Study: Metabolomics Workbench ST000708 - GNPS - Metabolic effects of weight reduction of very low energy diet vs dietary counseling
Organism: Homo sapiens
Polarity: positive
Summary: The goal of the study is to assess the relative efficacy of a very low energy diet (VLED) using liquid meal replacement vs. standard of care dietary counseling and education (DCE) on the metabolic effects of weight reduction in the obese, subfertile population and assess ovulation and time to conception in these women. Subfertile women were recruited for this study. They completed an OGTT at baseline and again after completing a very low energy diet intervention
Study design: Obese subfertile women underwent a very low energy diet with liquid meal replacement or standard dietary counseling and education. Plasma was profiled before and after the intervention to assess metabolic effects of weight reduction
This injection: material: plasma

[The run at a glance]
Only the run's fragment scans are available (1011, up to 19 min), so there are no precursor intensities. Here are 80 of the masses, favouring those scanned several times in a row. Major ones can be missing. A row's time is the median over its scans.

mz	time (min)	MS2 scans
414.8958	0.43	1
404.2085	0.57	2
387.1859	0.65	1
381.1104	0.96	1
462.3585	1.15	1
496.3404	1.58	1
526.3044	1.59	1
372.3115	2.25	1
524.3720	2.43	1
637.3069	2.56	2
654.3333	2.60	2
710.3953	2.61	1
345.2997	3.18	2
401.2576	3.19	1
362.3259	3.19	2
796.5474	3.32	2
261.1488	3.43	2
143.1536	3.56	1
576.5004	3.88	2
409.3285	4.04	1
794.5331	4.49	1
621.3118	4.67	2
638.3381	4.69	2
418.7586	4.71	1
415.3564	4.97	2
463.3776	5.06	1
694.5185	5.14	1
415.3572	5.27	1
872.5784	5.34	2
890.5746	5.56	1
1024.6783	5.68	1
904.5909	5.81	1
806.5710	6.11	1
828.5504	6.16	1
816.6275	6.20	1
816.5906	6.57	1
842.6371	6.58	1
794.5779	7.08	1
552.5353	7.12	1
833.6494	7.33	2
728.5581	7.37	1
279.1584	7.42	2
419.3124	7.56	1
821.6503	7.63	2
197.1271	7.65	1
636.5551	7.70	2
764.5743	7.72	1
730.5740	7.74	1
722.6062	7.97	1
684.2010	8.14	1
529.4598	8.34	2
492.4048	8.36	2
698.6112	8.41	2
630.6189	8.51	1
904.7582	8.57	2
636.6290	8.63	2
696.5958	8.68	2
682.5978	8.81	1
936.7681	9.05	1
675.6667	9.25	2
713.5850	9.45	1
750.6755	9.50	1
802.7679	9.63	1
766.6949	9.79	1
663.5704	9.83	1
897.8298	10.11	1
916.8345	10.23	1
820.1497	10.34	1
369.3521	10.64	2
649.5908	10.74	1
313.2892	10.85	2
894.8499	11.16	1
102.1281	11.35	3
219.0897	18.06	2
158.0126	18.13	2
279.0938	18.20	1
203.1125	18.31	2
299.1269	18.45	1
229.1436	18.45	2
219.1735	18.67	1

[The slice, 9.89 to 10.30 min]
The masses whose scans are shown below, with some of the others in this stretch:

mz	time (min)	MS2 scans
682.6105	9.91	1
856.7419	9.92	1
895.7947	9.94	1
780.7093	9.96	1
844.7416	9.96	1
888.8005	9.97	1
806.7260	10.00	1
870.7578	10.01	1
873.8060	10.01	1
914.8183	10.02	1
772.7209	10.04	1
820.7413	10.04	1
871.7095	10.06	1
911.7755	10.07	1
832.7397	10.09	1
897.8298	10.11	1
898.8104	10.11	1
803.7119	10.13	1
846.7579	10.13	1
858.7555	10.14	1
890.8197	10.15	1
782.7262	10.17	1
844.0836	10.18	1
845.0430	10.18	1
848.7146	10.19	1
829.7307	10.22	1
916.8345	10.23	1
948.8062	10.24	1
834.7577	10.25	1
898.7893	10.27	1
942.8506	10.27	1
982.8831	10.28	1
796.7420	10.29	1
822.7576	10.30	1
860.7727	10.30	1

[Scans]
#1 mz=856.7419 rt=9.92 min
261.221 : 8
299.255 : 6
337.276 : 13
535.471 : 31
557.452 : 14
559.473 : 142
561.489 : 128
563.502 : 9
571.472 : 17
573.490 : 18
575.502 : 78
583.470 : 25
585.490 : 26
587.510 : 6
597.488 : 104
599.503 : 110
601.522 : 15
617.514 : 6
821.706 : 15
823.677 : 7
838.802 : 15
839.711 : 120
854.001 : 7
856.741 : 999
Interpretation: Lipid: TG 51:5 (C54H94O6, [M+NH4]+). Only the total of carbons and double bonds is known.
Fragment ions:
- 856.741 precursor
- 839.711 C54H95O6+ (loss of NH3)
- 821.706 C54H93O5+ (loss of H2O + NH3)
- 617.514 C39H69O5+
- 601.522 C39H69O4+
- 599.503 C39H67O4+
- 597.488 C39H65O4+
- 585.490 C38H65O4+
- 583.470 C38H63O4+
- 575.502 C37H67O4+
- 573.490 C37H65O4+
- 571.472 C37H63O4+
- 563.502 C36H67O4+
- 561.489 C36H65O4+
- 559.473 C36H63O4+
- 557.452 C36H61O4+
- 535.471 C34H63O4+
- 261.221 C18H29O+

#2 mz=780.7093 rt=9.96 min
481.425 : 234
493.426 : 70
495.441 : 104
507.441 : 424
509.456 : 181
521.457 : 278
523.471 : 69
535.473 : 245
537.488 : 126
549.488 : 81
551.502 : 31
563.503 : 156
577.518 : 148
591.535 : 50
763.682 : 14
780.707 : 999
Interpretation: [M+NH4]+ of TG 45:1, C48H90O6 (rule-based lipid annotation).
Fragment ions:
- 780.707 precursor
- 591.535 C38H71O4+ (loss of C10H23NO2)
- 577.518 C37H69O4+
- 563.503 C36H67O4+
- 551.502 C35H67O4+
- 549.488 C35H65O4+
- 537.488 C34H65O4+
- 535.473 C34H63O4+
- 523.471 C33H63O4+
- 521.457 C33H61O4+
- 509.456 C32H61O4+
- 507.441 C32H59O4+
- 495.441 C31H59O4+
- 493.426 C31H57O4+
- 481.425 C30H57O4+

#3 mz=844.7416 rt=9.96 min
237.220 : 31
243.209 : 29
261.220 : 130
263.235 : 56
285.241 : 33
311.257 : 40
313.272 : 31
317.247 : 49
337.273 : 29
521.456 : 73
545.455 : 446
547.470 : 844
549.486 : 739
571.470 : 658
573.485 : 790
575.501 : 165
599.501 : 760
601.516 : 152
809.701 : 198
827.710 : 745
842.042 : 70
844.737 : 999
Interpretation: [M+NH4]+ of TG 50:4, C53H94O6 (rule-based lipid annotation).
Fragment ions:
- 844.737 precursor
- 827.710 C53H95O6+ (loss of NH3)
- 809.701 C53H93O5+ (loss of H2O + NH3)
- 601.516 C39H69O4+
- 599.501 C39H67O4+
- 575.501 C37H67O4+
- 573.485 C37H65O4+
- 571.470 C37H63O4+
- 549.486 C35H65O4+
- 547.470 C35H63O4+
- 545.455 C35H61O4+
- 521.456 C33H61O4+
- 317.247 C21H33O2+
- 311.257 C19H35O3+
- 263.235 C18H31O+
- 261.220 C18H29O+

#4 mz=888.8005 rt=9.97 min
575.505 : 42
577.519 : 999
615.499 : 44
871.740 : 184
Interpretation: Ion C56H106NO6+, likely [M+NH4]+ of C56H102O6; structure open.
Fragment ions:
- 577.519 C37H69O4+
- 575.505 C37H67O4+

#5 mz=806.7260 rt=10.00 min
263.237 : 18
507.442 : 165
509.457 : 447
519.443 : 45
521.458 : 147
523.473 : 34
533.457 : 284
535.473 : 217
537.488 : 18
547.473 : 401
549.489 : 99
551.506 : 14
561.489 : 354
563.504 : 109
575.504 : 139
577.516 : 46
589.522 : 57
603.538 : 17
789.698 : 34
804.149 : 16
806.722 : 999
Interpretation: [M+NH4]+ of TG 47:2, C50H92O6 (rule-based lipid annotation).
Fragment ions:
- 806.722 precursor
- 789.698 C50H93O6+ (loss of NH3)
- 589.522 C38H69O4+
- 577.516 C37H69O4+
- 575.504 C37H67O4+
- 563.504 C36H67O4+
- 561.489 C36H65O4+
- 549.489 C35H65O4+
- 547.473 C35H63O4+
- 537.488 C34H65O4+
- 535.473 C34H63O4+
- 533.457 C34H61O4+
- 523.473 C33H63O4+
- 521.458 C33H61O4+
- 519.443 C33H59O4+
- 509.457 C32H61O4+
- 507.442 C32H59O4+
- 263.237 C18H31O+

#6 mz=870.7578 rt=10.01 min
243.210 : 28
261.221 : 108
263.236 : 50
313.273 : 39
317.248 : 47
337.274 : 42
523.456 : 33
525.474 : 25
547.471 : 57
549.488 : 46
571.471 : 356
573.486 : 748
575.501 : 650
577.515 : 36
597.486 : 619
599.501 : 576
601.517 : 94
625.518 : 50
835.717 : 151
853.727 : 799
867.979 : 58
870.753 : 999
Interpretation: triacylglycerol; TG 52:5; C55H96O6; [M+NH4]+.
Fragment ions:
- 870.753 precursor
- 853.727 C55H97O6+ (loss of NH3)
- 835.717 C55H95O5+ (loss of H2O + NH3)
- 625.518 C41H69O4+
- 601.517 C39H69O4+
- 599.501 C39H67O4+
- 597.486 C39H65O4+
- 577.515 C37H69O4+
- 575.501 C37H67O4+
- 573.486 C37H65O4+
- 571.471 C37H63O4+
- 549.488 C35H65O4+
- 547.471 C35H63O4+
- 337.274 C21H37O3+
- 317.248 C21H33O2+
- 313.273 C19H37O3+
- 263.236 C18H31O+
- 261.221 C18H29O+

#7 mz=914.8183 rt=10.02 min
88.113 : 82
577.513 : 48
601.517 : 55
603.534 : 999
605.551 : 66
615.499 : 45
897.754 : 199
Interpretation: Ion C58H108NO6+, likely [M+NH4]+ of C58H104O6; structure open.
Fragment ions:
- 615.499 C39H67O5+
- 605.551 C39H73O4+
- 603.534 C39H71O4+
- 601.517 C39H69O4+

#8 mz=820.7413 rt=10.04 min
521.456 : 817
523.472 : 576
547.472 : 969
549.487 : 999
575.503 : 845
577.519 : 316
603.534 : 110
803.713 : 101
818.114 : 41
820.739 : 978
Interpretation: Lipid: TG 48:2 (C51H94O6, [M+NH4]+). Sum composition; the individual chains are not resolved.
Fragment ions:
- 820.739 precursor
- 803.713 C51H95O6+ (loss of NH3)
- 603.534 C39H71O4+
- 577.519 C37H69O4+
- 575.503 C37H67O4+
- 549.487 C35H65O4+
- 547.472 C35H63O4+
- 523.472 C33H63O4+
- 521.456 C33H61O4+

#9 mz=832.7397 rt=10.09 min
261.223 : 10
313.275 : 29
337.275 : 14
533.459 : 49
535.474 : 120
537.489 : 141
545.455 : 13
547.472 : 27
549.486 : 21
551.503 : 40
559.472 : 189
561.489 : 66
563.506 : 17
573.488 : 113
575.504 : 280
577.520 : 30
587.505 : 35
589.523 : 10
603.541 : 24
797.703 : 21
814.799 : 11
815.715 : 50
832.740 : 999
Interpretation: triacylglycerol; TG 49:3; C52H94O6; [M+NH4]+.
Fragment ions:
- 832.740 precursor
- 815.715 C52H95O6+ (loss of NH3)
- 797.703 C52H93O5+ (loss of H2O + NH3)
- 587.505 C38H67O4+
- 577.520 C37H69O4+
- 575.504 C37H67O4+
- 573.488 C37H65O4+
- 563.506 C36H67O4+
- 561.489 C36H65O4+
- 559.472 C36H63O4+
- 551.503 C35H67O4+
- 549.486 C35H65O4+
- 547.472 C35H63O4+
- 545.455 C35H61O4+
- 537.489 C34H65O4+
- 535.474 C34H63O4+
- 533.459 C34H61O4+
- 337.275 C21H37O3+
- 313.275 C19H37O3+

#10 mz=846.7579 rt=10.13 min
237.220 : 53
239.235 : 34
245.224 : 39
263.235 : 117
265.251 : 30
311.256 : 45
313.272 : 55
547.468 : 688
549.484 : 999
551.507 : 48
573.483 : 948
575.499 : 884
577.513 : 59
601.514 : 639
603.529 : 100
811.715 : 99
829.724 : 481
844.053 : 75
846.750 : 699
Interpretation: Level 3: TG 50:3 | C53H96O6 | [M+NH4]+.
Fragment ions:
- 846.750 precursor
- 829.724 C53H97O6+ (loss of NH3)
- 811.715 C53H95O5+ (loss of H2O + NH3)
- 603.529 C39H71O4+
- 601.514 C39H69O4+
- 575.499 C37H67O4+
- 573.483 C37H65O4+
- 551.507 C35H67O4+
- 549.484 C35H65O4+
- 547.468 C35H63O4+
- 313.272 C19H37O3+
- 311.256 C19H35O3+
- 263.235 C18H31O+
- 237.220 C16H29O+

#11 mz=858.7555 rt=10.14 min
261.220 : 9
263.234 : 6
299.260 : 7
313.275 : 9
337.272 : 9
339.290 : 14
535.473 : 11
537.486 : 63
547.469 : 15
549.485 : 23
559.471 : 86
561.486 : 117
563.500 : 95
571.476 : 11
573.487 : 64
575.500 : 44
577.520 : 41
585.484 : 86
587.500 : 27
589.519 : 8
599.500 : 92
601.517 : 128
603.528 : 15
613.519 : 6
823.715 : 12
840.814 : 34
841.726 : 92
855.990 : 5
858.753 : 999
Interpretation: Level 3: TG 51:4 | C54H96O6 | [M+NH4]+. Sum composition; the individual chains are not resolved.
Fragment ions:
- 858.753 precursor
- 841.726 C54H97O6+ (loss of NH3)
- 823.715 C54H95O5+ (loss of H2O + NH3)
- 613.519 C40H69O4+
- 601.517 C39H69O4+
- 599.500 C39H67O4+
- 589.519 C38H69O4+
- 587.500 C38H67O4+
- 585.484 C38H65O4+
- 577.520 C37H69O4+
- 575.500 C37H67O4+
- 573.487 C37H65O4+
- 571.476 C37H63O4+
- 563.500 C36H67O4+
- 561.486 C36H65O4+
- 559.471 C36H63O4+
- 549.485 C35H65O4+
- 547.469 C35H63O4+
- 537.486 C34H65O4+
- 535.473 C34H63O4+
- 339.290 C21H39O3+
- 337.272 C21H37O3+
- 261.220 C18H29O+

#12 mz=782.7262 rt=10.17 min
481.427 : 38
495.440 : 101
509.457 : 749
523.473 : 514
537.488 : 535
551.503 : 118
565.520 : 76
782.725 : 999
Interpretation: Lipid: TG 45:0 (C48H92O6, [M+NH4]+).
Fragment ions:
- 782.725 precursor
- 565.520 C36H69O4+
- 551.503 C35H67O4+
- 537.488 C34H65O4+
- 523.473 C33H63O4+
- 509.457 C32H61O4+
- 495.440 C31H59O4+
- 481.427 C30H57O4+

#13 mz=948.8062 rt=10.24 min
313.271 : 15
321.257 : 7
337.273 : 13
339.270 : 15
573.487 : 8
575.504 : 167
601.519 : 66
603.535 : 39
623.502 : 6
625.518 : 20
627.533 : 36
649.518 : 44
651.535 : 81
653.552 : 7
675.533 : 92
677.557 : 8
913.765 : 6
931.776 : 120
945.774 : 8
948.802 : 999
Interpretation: triacylglycerol; TG 58:8; C61H102O6; [M+NH4]+.
Fragment ions:
- 948.802 precursor
- 931.776 C61H103O6+ (loss of NH3)
- 675.533 C45H71O4+
- 653.552 C43H73O4+
- 651.535 C43H71O4+
- 649.518 C43H69O4+
- 627.533 C41H71O4+
- 625.518 C41H69O4+
- 603.535 C39H71O4+
- 601.519 C39H69O4+
- 575.504 C37H67O4+
- 573.487 C37H65O4+
- 339.270 C24H35O+
- 337.273 C21H37O3+
- 321.257 C24H33+
- 313.271 C19H37O3+

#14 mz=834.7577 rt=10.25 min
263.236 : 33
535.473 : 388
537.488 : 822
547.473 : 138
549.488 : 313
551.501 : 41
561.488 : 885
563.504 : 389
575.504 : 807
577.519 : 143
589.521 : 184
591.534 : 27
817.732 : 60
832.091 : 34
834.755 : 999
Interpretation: Lipid: TG 49:2 (C52H96O6, [M+NH4]+).
Fragment ions:
- 834.755 precursor
- 817.732 C52H97O6+ (loss of NH3)
- 589.521 C38H69O4+
- 577.519 C37H69O4+
- 575.504 C37H67O4+
- 563.504 C36H67O4+
- 561.488 C36H65O4+
- 551.501 C35H67O4+
- 549.488 C35H65O4+
- 547.473 C35H63O4+
- 537.488 C34H65O4+
- 535.473 C34H63O4+

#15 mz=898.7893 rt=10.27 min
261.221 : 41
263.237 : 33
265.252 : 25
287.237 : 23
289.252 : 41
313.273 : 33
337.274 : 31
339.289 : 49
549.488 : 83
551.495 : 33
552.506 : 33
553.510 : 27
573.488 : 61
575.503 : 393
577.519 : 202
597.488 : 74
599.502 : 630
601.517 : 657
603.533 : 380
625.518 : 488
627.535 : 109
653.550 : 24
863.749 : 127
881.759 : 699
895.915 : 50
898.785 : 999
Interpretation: Level 3: TG 54:5 | C57H100O6 | [M+NH4]+.
Fragment ions:
- 898.785 precursor
- 881.759 C57H101O6+ (loss of NH3)
- 863.749 C57H99O5+ (loss of H2O + NH3)
- 627.535 C41H71O4+
- 625.518 C41H69O4+
- 603.533 C39H71O4+
- 601.517 C39H69O4+
- 599.502 C39H67O4+
- 597.488 C39H65O4+
- 577.519 C37H69O4+
- 575.503 C37H67O4+
- 573.488 C37H65O4+
- 549.488 C35H65O4+
- 339.289 C21H39O3+
- 337.274 C21H37O3+
- 313.273 C19H37O3+
- 289.252 C20H33O+
- 263.237 C18H31O+
- 261.221 C18H29O+

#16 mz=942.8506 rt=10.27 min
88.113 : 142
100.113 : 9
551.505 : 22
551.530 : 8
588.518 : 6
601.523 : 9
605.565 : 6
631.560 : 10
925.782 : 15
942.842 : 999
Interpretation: Fragments with one fitting formula: 100.113 C6H14N+, 88.113 C5H14N+.

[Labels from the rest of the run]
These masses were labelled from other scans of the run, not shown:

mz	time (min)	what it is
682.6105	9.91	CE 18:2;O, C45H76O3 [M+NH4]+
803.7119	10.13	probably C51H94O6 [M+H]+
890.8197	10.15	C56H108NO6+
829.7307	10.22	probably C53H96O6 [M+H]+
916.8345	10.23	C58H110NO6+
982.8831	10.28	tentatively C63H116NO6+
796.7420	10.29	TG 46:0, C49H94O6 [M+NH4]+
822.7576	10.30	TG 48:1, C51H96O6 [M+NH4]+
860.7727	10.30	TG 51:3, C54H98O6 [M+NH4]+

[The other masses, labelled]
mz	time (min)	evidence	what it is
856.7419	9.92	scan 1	TG 51:5, C54H94O6 [M+NH4]+
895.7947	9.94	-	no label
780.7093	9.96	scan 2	TG 45:1, C48H90O6 [M+NH4]+
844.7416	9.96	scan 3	TG 50:4, C53H94O6 [M+NH4]+
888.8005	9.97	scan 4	probably C56H102O6 [M+NH4]+
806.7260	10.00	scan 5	TG 47:2, C50H92O6 [M+NH4]+
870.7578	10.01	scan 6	TG 52:5, C55H96O6 [M+NH4]+
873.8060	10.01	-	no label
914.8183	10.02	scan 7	probably C58H104O6 [M+NH4]+
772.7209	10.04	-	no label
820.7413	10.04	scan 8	TG 48:2, C51H94O6 [M+NH4]+
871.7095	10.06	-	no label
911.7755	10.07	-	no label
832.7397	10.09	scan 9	TG 49:3, C52H94O6 [M+NH4]+
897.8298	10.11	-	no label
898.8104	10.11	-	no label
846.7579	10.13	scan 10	TG 50:3, C53H96O6 [M+NH4]+
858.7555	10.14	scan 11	TG 51:4, C54H96O6 [M+NH4]+
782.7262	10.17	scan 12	TG 45:0, C48H92O6 [M+NH4]+
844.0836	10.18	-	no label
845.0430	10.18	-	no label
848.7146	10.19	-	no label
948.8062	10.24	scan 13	TG 58:8, C61H102O6 [M+NH4]+
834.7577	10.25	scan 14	TG 49:2, C52H96O6 [M+NH4]+
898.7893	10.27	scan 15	TG 54:5, C57H100O6 [M+NH4]+
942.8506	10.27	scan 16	no label